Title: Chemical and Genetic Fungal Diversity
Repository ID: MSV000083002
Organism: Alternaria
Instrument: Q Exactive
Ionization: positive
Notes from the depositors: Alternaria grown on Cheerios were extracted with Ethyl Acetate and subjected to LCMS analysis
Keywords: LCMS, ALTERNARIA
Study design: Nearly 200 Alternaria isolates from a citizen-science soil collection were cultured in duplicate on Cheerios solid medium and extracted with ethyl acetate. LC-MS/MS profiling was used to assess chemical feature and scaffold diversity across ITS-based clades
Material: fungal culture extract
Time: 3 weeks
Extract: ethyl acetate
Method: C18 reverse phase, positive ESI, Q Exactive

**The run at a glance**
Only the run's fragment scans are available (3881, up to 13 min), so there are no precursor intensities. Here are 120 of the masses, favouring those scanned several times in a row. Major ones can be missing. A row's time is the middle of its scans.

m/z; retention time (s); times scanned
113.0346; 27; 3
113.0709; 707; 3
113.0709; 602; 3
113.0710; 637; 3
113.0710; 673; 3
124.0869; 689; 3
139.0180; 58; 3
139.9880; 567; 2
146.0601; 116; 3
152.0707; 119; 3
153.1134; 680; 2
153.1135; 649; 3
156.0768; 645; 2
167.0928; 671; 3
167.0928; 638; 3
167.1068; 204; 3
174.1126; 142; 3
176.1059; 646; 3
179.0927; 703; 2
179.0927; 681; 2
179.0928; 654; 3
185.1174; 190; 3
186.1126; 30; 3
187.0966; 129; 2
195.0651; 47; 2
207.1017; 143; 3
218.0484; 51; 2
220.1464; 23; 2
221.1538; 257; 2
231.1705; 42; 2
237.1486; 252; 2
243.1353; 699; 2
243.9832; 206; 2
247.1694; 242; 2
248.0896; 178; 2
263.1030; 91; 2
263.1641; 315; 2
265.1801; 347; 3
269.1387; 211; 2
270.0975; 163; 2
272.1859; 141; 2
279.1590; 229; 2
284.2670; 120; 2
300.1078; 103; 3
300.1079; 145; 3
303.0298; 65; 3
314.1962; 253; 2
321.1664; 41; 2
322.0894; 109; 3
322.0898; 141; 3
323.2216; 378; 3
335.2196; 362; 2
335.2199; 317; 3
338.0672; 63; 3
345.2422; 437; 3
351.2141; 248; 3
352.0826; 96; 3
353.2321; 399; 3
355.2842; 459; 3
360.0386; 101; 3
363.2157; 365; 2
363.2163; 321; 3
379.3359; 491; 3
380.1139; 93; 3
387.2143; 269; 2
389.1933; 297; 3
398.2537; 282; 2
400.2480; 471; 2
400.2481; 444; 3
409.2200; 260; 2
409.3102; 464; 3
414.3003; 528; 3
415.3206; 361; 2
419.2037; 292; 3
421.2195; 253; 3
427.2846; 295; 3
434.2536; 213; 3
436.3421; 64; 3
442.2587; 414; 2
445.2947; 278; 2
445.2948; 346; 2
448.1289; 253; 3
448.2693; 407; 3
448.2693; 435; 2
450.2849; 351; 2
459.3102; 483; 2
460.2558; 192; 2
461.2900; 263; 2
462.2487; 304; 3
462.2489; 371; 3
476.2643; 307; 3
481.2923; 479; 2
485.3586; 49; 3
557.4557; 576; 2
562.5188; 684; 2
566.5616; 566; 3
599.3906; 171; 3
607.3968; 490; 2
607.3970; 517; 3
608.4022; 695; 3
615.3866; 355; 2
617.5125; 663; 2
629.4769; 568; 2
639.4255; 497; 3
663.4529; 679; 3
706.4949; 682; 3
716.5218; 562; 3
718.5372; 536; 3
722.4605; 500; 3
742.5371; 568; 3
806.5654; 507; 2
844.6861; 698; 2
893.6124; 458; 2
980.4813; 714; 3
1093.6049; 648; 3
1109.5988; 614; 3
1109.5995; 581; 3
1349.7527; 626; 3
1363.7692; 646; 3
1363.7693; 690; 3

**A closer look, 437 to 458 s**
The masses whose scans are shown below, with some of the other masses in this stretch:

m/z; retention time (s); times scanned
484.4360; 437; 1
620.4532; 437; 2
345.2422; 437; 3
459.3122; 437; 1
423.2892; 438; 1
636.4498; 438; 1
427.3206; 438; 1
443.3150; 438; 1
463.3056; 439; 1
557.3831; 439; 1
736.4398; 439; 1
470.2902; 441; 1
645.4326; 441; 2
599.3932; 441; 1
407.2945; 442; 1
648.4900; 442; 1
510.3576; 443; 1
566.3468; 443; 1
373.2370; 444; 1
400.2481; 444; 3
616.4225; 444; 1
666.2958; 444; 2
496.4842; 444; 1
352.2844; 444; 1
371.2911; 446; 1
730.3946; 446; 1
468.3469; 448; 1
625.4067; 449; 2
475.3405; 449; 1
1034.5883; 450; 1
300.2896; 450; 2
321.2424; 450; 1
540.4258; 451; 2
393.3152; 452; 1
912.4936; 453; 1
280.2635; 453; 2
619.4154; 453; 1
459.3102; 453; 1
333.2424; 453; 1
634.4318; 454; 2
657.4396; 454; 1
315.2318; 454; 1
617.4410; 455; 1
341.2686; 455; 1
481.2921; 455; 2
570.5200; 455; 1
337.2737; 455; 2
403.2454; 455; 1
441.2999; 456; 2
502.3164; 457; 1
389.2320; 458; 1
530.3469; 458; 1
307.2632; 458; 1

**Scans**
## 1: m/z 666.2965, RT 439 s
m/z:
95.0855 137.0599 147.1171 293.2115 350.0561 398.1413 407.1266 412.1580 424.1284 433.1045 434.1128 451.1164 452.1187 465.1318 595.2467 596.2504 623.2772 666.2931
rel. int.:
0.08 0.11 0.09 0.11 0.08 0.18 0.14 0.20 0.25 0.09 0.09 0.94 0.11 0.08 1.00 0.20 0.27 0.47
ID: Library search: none. Ranked ion formulas (unconfirmed): C29H48NO16+, score 0.89. If C29H48NO16+: assigned product ions: 434.1128 C13H24NO15+, 424.1284 C12H26NO15+, 350.0561 C8H16NO14+, 293.2115 C18H29O3+, 147.1171 C11H15+, 137.0599 C8H9O2+, 95.0855 C7H11+.

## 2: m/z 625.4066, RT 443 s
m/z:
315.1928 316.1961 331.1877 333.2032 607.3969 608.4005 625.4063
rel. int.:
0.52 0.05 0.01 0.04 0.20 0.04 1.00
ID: Ion formula probably C36H58NaO7+. (p = 0.69).
Peaks:
- 625.4063 = C36H58NaO7+ precursor
- 607.3969 = C36H56NaO6+ loss of H2O
- 333.2032 = C18H30NaO4+
- 315.1928 = C18H28NaO3+

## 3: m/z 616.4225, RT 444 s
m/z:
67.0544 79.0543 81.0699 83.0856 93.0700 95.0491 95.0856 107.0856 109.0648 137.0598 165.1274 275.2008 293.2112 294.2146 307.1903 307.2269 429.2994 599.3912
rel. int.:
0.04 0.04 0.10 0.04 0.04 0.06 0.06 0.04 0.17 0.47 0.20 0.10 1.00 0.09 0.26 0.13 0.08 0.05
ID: Ion formula probably C36H58NO7+. This ion alone may not settle the call. (p = 0.73).
Peaks:
- 429.2994 = C27H41O4+ loss of C9H17NO3
- 307.2269 = C19H31O3+
- 307.1903 = C18H27O4+
- 293.2112 = C18H29O3+
- 275.2008 = C18H27O2+
- 165.1274 = C11H17O+
- 137.0598 = C8H9O2+
- 109.0648 = C7H9O+
- 107.0856 = C8H11+
- 95.0856 = C7H11+
- 95.0491 = C6H7O+
- 93.0700 = C7H9+
- 83.0856 = C6H11+
- 81.0699 = C6H9+
- 79.0543 = C6H7+
- 67.0544 = C5H7+

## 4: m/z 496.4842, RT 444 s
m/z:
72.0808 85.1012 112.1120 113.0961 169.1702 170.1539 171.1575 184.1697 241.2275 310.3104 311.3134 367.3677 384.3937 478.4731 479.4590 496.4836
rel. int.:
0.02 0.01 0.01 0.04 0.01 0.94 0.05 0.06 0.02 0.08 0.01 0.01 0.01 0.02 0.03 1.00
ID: C30H62N3O2+; most likely C30H61N3O2 as [M+H]+. No structure assigned. (p = 0.92).
Peaks:
- 496.4836 = C30H62N3O2+ precursor
- 310.3104 = C20H40NO+ loss of C10H22N2O
- 184.1697 = C11H22NO+
- 170.1539 = C10H20NO+
- 113.0961 = C7H13O+
Candidates for C30H61N3O2 [M+H]+, with the chance of each:
- CCCCCCCCCCCCCCCC(=O)NCCCCNCCCNC(=O)CCCCCC (in silico) 11%
- not listed 89%

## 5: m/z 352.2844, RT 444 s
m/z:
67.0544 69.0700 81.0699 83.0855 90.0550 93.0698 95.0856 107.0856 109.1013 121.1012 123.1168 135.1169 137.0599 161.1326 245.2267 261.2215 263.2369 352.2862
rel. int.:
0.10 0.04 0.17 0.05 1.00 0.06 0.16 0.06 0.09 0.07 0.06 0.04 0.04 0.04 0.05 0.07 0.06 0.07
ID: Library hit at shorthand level: FA 18:2 amide of alanine | C21H37NO3 | [M+H]+. Double-bond position and branching are not determined.
Peaks:
- 352.2862 = C21H38NO3+ precursor
- 263.2369 = C18H31O+ loss of C3H7NO2
- 245.2267 = C18H29+ loss of C3H9NO3
- 161.1326 = C12H17+ loss of C9H21NO3
- 135.1169 = C10H15+
- 123.1168 = C9H15+
- 109.1013 = C8H13+
- 107.0856 = C8H11+
- 95.0856 = C7H11+
- 93.0698 = C7H9+
- 90.0550 = C3H8NO2+
- 83.0855 = C6H11+
- 81.0699 = C6H9+
- 69.0700 = C5H9+
- 67.0544 = C5H7+

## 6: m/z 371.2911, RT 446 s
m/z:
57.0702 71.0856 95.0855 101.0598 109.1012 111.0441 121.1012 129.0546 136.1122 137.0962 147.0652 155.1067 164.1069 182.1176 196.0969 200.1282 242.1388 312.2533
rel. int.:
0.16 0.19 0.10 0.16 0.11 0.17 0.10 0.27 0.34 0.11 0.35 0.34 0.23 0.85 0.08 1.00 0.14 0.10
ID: The ion is C20H39N2O4+. (p = 0.95). Class: Fatty Acyls.
Peaks:
- 312.2533 = C18H34NO3+ loss of C2H5NO
- 242.1388 = C12H20NO4+ loss of C8H19N
- 200.1282 = C10H18NO3+ loss of C10H21NO
- 196.0969 = C10H14NO3+
- 182.1176 = C10H16NO2+ loss of C10H23NO2
- 164.1069 = C10H14NO+
- 155.1067 = C9H15O2+
- 147.0652 = C6H11O4+
- 137.0962 = C9H13O+
- 136.1122 = C9H14N+
- 129.0546 = C6H9O3+
- 111.0441 = C6H7O2+
- 109.1012 = C8H13+
- 101.0598 = C5H9O2+
- 95.0855 = C7H11+
- 71.0856 = C5H11+
- 57.0702 = C4H9+

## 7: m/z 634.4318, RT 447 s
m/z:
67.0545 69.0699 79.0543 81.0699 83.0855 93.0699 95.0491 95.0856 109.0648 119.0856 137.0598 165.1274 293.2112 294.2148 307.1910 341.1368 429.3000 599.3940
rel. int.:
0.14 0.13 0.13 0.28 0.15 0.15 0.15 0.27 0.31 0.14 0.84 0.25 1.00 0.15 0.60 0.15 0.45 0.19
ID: C36H60NO8+; most likely C36H56O8 as [M+NH4]+. No structure assigned. (p = 0.87).
Peaks:
- 599.3940 = C36H55O7+ loss of H2O + NH3
- 429.3000 = C27H41O4+
- 307.1910 = C18H27O4+
- 293.2112 = C18H29O3+
- 165.1274 = C11H17O+
- 137.0598 = C8H9O2+
- 119.0856 = C9H11+
- 109.0648 = C7H9O+
- 95.0856 = C7H11+
- 95.0491 = C6H7O+
- 93.0699 = C7H9+
- 83.0855 = C6H11+
- 81.0699 = C6H9+
- 79.0543 = C6H7+
- 69.0699 = C5H9+
- 67.0545 = C5H7+

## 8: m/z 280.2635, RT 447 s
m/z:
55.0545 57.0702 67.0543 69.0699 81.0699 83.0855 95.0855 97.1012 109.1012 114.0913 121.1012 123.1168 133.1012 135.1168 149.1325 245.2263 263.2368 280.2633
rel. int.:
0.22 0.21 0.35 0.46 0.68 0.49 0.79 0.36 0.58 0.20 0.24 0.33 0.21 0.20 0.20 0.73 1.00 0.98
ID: A weak lead: FA 18:2 amide, C18H33NO, [M+H]+. (p = 0.66).
Peaks:
- 280.2633 = C18H34NO+ precursor
- 263.2368 = C18H31O+ loss of NH3
- 245.2263 = C18H29+ loss of H2O + NH3
- 149.1325 = C11H17+ loss of C7H17NO
- 135.1168 = C10H15+ loss of C8H19NO
- 123.1168 = C9H15+ loss of C9H19NO
- 114.0913 = C6H12NO+ loss of C12H22
- 109.1012 = C8H13+ loss of C10H21NO
- 97.1012 = C7H13+ loss of C11H21NO
- 95.0855 = C7H11+ loss of C11H23NO
- 83.0855 = C6H11+ loss of C12H23NO
- 81.0699 = C6H9+ loss of C12H25NO
- 69.0699 = C5H9+
- 67.0543 = C5H7+
- 57.0702 = C4H9+
- 55.0545 = C4H7+

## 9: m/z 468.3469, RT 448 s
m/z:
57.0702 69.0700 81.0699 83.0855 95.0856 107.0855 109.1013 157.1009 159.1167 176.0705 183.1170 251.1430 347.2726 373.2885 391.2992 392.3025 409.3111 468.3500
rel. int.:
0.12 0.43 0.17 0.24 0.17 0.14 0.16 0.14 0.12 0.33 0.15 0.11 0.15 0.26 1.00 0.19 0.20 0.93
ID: Ion formula probably C30H46NO3+. (p = 0.63).
Peaks:
- 468.3500 = C30H46NO3+ precursor
- 409.3111 = C28H41O2+ loss of C2H5NO
- 391.2992 = C28H39O+ loss of C2H7NO2
- 373.2885 = C28H37+
- 347.2726 = C26H35+ loss of C4H11NO3
- 251.1430 = C18H19O+
- 183.1170 = C14H15+
- 176.0705 = C10H10NO2+
- 159.1167 = C12H15+
- 157.1009 = C12H13+
- 109.1013 = C8H13+
- 107.0855 = C8H11+
- 95.0856 = C7H11+
- 83.0855 = C6H11+
- 81.0699 = C6H9+
- 69.0700 = C5H9+
- 57.0702 = C4H9+

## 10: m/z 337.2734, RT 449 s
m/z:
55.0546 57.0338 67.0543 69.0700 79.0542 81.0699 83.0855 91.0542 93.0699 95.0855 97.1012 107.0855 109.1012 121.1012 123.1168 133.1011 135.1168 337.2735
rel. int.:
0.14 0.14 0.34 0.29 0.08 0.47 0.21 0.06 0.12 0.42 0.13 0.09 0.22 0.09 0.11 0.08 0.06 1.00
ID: The ion is C21H37O3+. (p = 1.00).
Peaks:
- 337.2735 = C21H37O3+ precursor
- 135.1168 = C10H15+
- 123.1168 = C9H15+
- 109.1012 = C8H13+
- 107.0855 = C8H11+
- 97.1012 = C7H13+
- 95.0855 = C7H11+
- 93.0699 = C7H9+
- 91.0542 = C7H7+
- 83.0855 = C6H11+
- 81.0699 = C6H9+
- 79.0542 = C6H7+
- 69.0700 = C5H9+
- 67.0543 = C5H7+
- 57.0338 = C3H5O+
- 55.0546 = C4H7+

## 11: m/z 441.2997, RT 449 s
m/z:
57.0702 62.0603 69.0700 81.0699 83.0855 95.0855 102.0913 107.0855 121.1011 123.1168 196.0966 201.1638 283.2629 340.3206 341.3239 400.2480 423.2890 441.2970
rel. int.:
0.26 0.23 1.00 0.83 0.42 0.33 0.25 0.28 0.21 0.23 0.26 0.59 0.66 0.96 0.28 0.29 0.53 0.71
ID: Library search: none. Formula: undetermined. Precursor loses H2O to 423.2890. Small ions: 123.1168 C9H15+, 107.0855 C8H11+, 102.0913 C5H12NO+, 95.0855 C7H11+, 83.0855 C6H11+, 81.0699 C6H9+, 69.0700 C5H9+, 62.0603 C2H8NO+, 57.0702 C4H9+.

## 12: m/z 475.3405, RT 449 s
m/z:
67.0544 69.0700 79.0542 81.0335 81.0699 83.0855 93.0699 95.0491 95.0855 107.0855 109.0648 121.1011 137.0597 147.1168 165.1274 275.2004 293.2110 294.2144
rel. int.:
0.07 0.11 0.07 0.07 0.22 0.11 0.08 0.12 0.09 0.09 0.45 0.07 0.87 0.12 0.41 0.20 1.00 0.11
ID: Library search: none. Ranked ion formulas (unconfirmed): C29H47O5+, score 0.44. Small ions: 165.1274 C11H17O+, 147.1168 C11H15+, 109.0648 C7H9O+, 107.0855 C8H11+, 95.0855 C7H11+, 95.0491 C6H7O+, 93.0699 C7H9+, 83.0855 C6H11+, 81.0699 C6H9+, 81.0335 C5H5O+, 79.0542 C6H7+, 69.0700 C5H9+, 67.0544 C5H7+.

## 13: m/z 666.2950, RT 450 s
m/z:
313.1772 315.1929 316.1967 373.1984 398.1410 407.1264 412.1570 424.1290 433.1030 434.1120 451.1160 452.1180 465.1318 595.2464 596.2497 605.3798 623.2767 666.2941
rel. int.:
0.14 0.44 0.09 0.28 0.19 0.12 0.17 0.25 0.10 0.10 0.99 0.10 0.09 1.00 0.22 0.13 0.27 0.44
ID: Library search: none. Formula: undetermined.

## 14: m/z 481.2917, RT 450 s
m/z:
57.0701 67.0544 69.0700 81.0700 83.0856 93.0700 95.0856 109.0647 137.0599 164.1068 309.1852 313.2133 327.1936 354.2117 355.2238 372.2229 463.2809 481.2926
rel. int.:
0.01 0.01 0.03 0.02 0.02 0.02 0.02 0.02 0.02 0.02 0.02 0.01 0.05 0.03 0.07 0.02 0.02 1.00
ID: Ion formula probably C28H42NaO5+. This ion alone may not settle the call. (p = 0.88).
Peaks:
- 481.2926 = C28H42NaO5+ precursor
- 463.2809 = C28H40NaO4+ loss of H2O
- 355.2238 = C21H32NaO3+ loss of C7H10O2
- 327.1936 = C19H28NaO3+ loss of C9H14O2
- 313.2133 = C19H30NaO2+ loss of C9H12O3
- 309.1852 = C21H25O2+
- 137.0599 = C8H9O2+
- 109.0647 = C7H9O+
- 95.0856 = C7H11+
- 93.0700 = C7H9+
- 83.0856 = C6H11+
- 81.0700 = C6H9+
- 69.0700 = C5H9+
- 67.0544 = C5H7+
- 57.0701 = C4H9+

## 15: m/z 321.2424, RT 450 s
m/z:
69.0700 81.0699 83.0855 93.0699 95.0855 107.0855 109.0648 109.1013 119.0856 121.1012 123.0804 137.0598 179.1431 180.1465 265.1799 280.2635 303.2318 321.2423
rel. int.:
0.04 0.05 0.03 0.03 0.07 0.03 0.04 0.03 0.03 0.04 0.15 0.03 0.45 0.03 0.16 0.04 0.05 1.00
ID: A weak lead: FA 20:4;O, C20H32O3, [M+H]+. (p = 0.53).
Peaks:
- 321.2423 = C20H33O3+ precursor
- 303.2318 = C20H31O2+ loss of H2O
- 265.1799 = C16H25O3+ loss of C4H8
- 179.1431 = C12H19O+ loss of C8H14O2
- 137.0598 = C8H9O2+ loss of C12H24O
- 123.0804 = C8H11O+ loss of C12H22O2
- 119.0856 = C9H11+
- 109.1013 = C8H13+
- 109.0648 = C7H9O+
- 107.0855 = C8H11+
- 95.0855 = C7H11+
- 93.0699 = C7H9+
- 83.0855 = C6H11+
- 81.0699 = C6H9+
- 69.0700 = C5H9+

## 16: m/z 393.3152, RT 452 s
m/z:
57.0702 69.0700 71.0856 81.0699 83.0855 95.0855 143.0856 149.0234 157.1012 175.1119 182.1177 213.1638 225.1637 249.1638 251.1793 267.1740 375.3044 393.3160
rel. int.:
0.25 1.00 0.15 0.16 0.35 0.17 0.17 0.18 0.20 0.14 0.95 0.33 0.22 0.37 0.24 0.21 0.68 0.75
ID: The ion is C28H41O+. (p = 0.96).
Peaks:
- 393.3160 = C28H41O+ precursor
- 375.3044 = C28H39+ loss of H2O
- 267.1740 = C19H23O+ loss of C9H18
- 251.1793 = C19H23+ loss of C9H18O
- 249.1638 = C19H21+ loss of C9H20O
- 225.1637 = C17H21+ loss of C11H20O
- 213.1638 = C16H21+ loss of C12H20O
- 175.1119 = C12H15O+
- 157.1012 = C12H13+
- 143.0856 = C11H11+
- 95.0855 = C7H11+
- 83.0855 = C6H11+
- 81.0699 = C6H9+
- 71.0856 = C5H11+
- 69.0700 = C5H9+
- 57.0702 = C4H9+

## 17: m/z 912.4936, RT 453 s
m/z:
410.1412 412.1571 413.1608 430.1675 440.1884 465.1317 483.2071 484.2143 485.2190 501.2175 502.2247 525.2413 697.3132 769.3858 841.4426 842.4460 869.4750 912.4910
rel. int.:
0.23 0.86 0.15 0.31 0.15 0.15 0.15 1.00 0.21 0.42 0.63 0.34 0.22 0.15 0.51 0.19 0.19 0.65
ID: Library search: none. Formula: undetermined.

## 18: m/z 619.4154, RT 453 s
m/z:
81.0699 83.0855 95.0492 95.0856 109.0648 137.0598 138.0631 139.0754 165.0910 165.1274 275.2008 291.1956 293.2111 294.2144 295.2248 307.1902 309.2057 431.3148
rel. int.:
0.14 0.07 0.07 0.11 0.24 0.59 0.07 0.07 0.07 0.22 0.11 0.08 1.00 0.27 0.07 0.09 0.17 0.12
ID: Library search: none. Ranked ion formulas (unconfirmed): C31H59N2O10+, score 0.14. Small ions: 165.1274 C11H17O+, 109.0648 C7H9O+, 95.0856 C7H11+, 95.0492 C6H7O+, 83.0855 C6H11+, 81.0699 C6H9+.

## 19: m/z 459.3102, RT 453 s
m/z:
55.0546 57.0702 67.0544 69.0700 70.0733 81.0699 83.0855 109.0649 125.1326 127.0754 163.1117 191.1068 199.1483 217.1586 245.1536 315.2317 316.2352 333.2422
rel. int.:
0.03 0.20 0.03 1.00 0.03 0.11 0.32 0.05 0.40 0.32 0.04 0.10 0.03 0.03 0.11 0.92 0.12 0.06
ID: [M+H]+ of C28H42O5; a weak lead is Chaxine B, CC(C)C(C)C=CC(C)C1CCC2C(=CC(=O)OC3(C)CCC(O)CC3=O)C(=O)CCC21C or something close to it. (p = 0.52). Class: Prenol lipids.
Peaks:
- 333.2422 = C21H33O3+ loss of C7H10O2
- 315.2317 = C21H31O2+ loss of C7H12O3
- 245.1536 = C16H21O2+
- 191.1068 = C12H15O2+
- 127.0754 = C7H11O2+
- 125.1326 = C9H17+
- 109.0649 = C7H9O+
- 83.0855 = C6H11+
- 81.0699 = C6H9+
- 69.0700 = C5H9+
- 57.0702 = C4H9+
Candidates for C28H42O5 [M+H]+, with the chance of each:
- Chaxine B, CC(C)C(C)C=CC(C)C1CCC2C(=CC(=O)OC3(C)CCC(O)CC3=O)C(=O)CCC21C 38%
- CC(C)C(C)C=CC(C)C1CCC2C(=CC(=O)OC3CCC(C)(O)C(=O)C3)C(=O)CCC21C 22%
- not listed 40%

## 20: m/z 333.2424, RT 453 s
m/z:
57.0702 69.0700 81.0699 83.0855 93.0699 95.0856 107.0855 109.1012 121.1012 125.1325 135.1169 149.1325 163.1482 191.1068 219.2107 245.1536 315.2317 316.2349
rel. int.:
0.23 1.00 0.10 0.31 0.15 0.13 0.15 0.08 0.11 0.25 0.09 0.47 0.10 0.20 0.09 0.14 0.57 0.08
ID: The ion is C21H33O3+. (p = 1.00). Class: Prenol lipids.
Peaks:
- 315.2317 = C21H31O2+ loss of H2O
- 245.1536 = C16H21O2+ loss of C5H12O
- 219.2107 = C16H27+ loss of C5H6O3
- 191.1068 = C12H15O2+ loss of C9H18O
- 163.1482 = C12H19+ loss of C9H14O3
- 149.1325 = C11H17+ loss of C10H16O3
- 135.1169 = C10H15+ loss of C11H18O3
- 125.1325 = C9H17+
- 109.1012 = C8H13+
- 107.0855 = C8H11+
- 95.0856 = C7H11+
- 93.0699 = C7H9+
- 83.0855 = C6H11+
- 81.0699 = C6H9+
- 69.0700 = C5H9+
- 57.0702 = C4H9+

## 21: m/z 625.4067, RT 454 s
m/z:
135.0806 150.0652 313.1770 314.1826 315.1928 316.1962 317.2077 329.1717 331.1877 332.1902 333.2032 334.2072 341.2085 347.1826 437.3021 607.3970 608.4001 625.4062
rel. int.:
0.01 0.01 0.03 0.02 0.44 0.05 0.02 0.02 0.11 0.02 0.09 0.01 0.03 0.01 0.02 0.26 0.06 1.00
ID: Ion formula probably C36H58NaO7+. (p = 0.69).
Peaks:
- 625.4062 = C36H58NaO7+ precursor
- 607.3970 = C36H56NaO6+ loss of H2O
- 437.3021 = C27H42NaO3+ loss of C9H16O4
- 341.2085 = C20H30NaO3+
- 333.2032 = C18H30NaO4+
- 331.1877 = C18H28NaO4+
- 317.2077 = C18H30NaO3+
- 315.1928 = C18H28NaO3+
- 313.1770 = C18H26NaO3+

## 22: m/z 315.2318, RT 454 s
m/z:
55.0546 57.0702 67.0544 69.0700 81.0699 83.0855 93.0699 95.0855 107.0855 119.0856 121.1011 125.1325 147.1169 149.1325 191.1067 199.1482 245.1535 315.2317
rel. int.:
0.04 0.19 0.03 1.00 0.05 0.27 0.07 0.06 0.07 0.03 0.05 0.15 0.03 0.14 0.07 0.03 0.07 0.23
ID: The ion is C21H31O2+. (p = 1.00).
Peaks:
- 315.2317 = C21H31O2+ precursor
- 245.1535 = C16H21O2+ loss of C5H10
- 191.1067 = C12H15O2+ loss of C9H16
- 149.1325 = C11H17+ loss of C10H14O2
- 125.1325 = C9H17+ loss of C12H14O2
- 107.0855 = C8H11+
- 95.0855 = C7H11+
- 93.0699 = C7H9+
- 83.0855 = C6H11+
- 81.0699 = C6H9+
- 69.0700 = C5H9+
- 57.0702 = C4H9+

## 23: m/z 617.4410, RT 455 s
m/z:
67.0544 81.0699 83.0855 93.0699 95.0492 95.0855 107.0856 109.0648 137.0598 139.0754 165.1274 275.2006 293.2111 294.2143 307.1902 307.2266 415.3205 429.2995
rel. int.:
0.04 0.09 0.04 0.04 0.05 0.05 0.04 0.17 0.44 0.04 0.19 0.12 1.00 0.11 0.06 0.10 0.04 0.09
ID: C37H61O7+; most likely C37H60O7 as [M+H]+. No structure assigned. (p = 0.79).
Peaks:
- 429.2995 = C27H41O4+ loss of C10H20O3
- 415.3205 = C27H43O3+
- 307.2266 = C19H31O3+
- 307.1902 = C18H27O4+
- 293.2111 = C18H29O3+
- 275.2006 = C18H27O2+
- 165.1274 = C11H17O+
- 137.0598 = C8H9O2+
- 109.0648 = C7H9O+
- 95.0855 = C7H11+
- 95.0492 = C6H7O+
- 93.0699 = C7H9+
- 83.0855 = C6H11+
- 81.0699 = C6H9+

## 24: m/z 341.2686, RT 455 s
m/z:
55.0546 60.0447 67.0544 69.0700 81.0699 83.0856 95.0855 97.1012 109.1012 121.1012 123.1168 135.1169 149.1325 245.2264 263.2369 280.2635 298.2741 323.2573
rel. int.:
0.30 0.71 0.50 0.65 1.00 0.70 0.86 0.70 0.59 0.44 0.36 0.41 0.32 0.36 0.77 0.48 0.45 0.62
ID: C20H37O4+; most likely C20H36O4 as [M+H]+. No structure assigned. (p = 0.70).
Peaks:
- 323.2573 = C20H35O3+ loss of H2O
- 263.2369 = C18H31O+ loss of C2H6O3
- 245.2264 = C18H29+
- 149.1325 = C11H17+ loss of C9H20O4
- 135.1169 = C10H15+
- 123.1168 = C9H15+
- 109.1012 = C8H13+
- 97.1012 = C7H13+
- 95.0855 = C7H11+
- 83.0856 = C6H11+
- 81.0699 = C6H9+
- 69.0700 = C5H9+
- 67.0544 = C5H7+
- 55.0546 = C4H7+

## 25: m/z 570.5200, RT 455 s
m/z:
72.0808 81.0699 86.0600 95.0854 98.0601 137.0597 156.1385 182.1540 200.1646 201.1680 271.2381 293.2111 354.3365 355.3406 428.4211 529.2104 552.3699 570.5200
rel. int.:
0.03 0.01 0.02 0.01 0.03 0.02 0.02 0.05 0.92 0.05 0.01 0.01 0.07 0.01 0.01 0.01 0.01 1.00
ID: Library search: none. Ranked ion formulas (unconfirmed): C33H68N3O4+, score 0.21.

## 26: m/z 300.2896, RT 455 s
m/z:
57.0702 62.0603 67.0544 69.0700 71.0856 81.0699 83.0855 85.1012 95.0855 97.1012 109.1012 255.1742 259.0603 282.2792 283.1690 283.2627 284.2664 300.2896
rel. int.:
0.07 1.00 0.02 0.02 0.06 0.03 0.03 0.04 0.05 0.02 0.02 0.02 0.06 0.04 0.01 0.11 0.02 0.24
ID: Putatively Palmitoylethanolamide (C18H37NO2, [M+H]+): CCCCCCCCCCCCCCCC(=O)NCCO Chain isomers are possible.
Peaks:
- 300.2896 = C18H38NO2+ precursor
- 283.2627 = C18H35O2+ loss of NH3
- 282.2792 = C18H36NO+ loss of H2O
- 109.1012 = C8H13+
- 97.1012 = C7H13+
- 95.0855 = C7H11+
- 85.1012 = C6H13+
- 83.0855 = C6H11+
- 81.0699 = C6H9+
- 71.0856 = C5H11+
- 69.0700 = C5H9+
- 67.0544 = C5H7+
- 62.0603 = C2H8NO+
- 57.0702 = C4H9+

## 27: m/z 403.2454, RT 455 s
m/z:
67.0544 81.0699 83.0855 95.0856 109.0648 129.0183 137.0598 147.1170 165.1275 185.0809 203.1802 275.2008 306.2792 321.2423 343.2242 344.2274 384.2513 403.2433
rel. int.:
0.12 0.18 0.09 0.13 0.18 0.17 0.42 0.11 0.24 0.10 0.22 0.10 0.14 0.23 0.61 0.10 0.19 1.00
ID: C22H36NaO5+; most likely C22H36O5 as [M+Na]+. No structure assigned. (p = 0.96).
Peaks:
- 403.2433 = C22H36NaO5+ precursor
- 343.2242 = C20H32NaO3+ loss of C2H4O2
- 321.2423 = C20H33O3+ loss of C2H3NaO2
- 275.2008 = C18H27O2+ loss of C4H9NaO3
- 203.1802 = C15H23+
- 185.0809 = C9H13O4+
- 165.1275 = C11H17O+
- 147.1170 = C11H15+
- 137.0598 = C8H9O2+
- 129.0183 = C5H5O4+
- 109.0648 = C7H9O+
- 95.0856 = C7H11+
- 83.0855 = C6H11+
- 81.0699 = C6H9+
- 67.0544 = C5H7+

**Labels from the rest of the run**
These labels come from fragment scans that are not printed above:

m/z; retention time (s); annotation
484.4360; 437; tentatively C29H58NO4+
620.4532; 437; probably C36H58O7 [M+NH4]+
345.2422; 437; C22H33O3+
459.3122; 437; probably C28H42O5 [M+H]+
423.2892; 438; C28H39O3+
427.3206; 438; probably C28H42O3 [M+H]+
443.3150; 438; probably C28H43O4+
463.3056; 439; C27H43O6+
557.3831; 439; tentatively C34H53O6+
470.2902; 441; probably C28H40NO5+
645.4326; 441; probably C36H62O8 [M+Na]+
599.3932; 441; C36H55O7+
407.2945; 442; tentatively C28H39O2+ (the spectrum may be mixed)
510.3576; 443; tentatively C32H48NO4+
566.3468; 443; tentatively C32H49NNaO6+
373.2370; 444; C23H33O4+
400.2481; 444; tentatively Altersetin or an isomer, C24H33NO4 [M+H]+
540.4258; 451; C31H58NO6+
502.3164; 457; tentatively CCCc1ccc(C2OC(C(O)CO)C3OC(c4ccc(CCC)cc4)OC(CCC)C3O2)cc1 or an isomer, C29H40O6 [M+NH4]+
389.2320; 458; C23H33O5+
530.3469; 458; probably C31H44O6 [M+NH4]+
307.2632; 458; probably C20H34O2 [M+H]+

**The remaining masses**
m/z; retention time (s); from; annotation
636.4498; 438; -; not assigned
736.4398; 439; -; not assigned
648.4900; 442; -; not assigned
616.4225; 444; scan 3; tentatively C36H58NO7+
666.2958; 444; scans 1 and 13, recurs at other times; not assigned (perhaps background, or a peak's tail)
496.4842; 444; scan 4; probably C30H61N3O2 [M+H]+
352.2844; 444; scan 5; putatively FA 18:2 amide of alanine, C21H37NO3 [M+H]+
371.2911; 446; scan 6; C20H39N2O4+
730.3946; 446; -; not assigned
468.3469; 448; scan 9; tentatively C30H46NO3+
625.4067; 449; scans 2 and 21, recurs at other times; tentatively C36H58NaO7+ (perhaps background, or a peak's tail)
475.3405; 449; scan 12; not assigned
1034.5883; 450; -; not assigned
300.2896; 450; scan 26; putatively Palmitoylethanolamide or an isomer, C18H37NO2 [M+H]+
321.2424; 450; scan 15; tentatively FA 20:4;O, C20H32O3 [M+H]+
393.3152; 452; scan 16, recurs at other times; C28H41O+ (perhaps background, or a peak's tail)
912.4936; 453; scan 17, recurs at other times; not assigned (perhaps background, or a peak's tail)
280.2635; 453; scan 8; tentatively FA 18:2 amide, C18H33NO [M+H]+
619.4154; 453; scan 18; not assigned
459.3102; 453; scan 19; tentatively Chaxine B or an isomer, C28H42O5 [M+H]+
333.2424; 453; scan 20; C21H33O3+
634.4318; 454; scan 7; probably C36H56O8 [M+NH4]+
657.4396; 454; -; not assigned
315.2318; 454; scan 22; C21H31O2+
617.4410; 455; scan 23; probably C37H60O7 [M+H]+
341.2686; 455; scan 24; probably C20H36O4 [M+H]+
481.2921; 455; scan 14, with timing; probably [M+Na]+ of the molecule that gives 459.3102 (tentatively Chaxine B or an isomer)
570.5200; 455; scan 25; not assigned
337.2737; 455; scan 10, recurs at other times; C21H37O3+ (perhaps background, or a peak's tail)
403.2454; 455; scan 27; probably C22H36O5 [M+Na]+
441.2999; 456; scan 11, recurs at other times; not assigned (perhaps background, or a peak's tail)

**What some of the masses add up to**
- At 453 s, 2 masses probably come from one molecule, tentatively Chaxine B or an isomer (C28H42O5): 459.3102 [M+H]+ and 481.2921 [M+Na]+.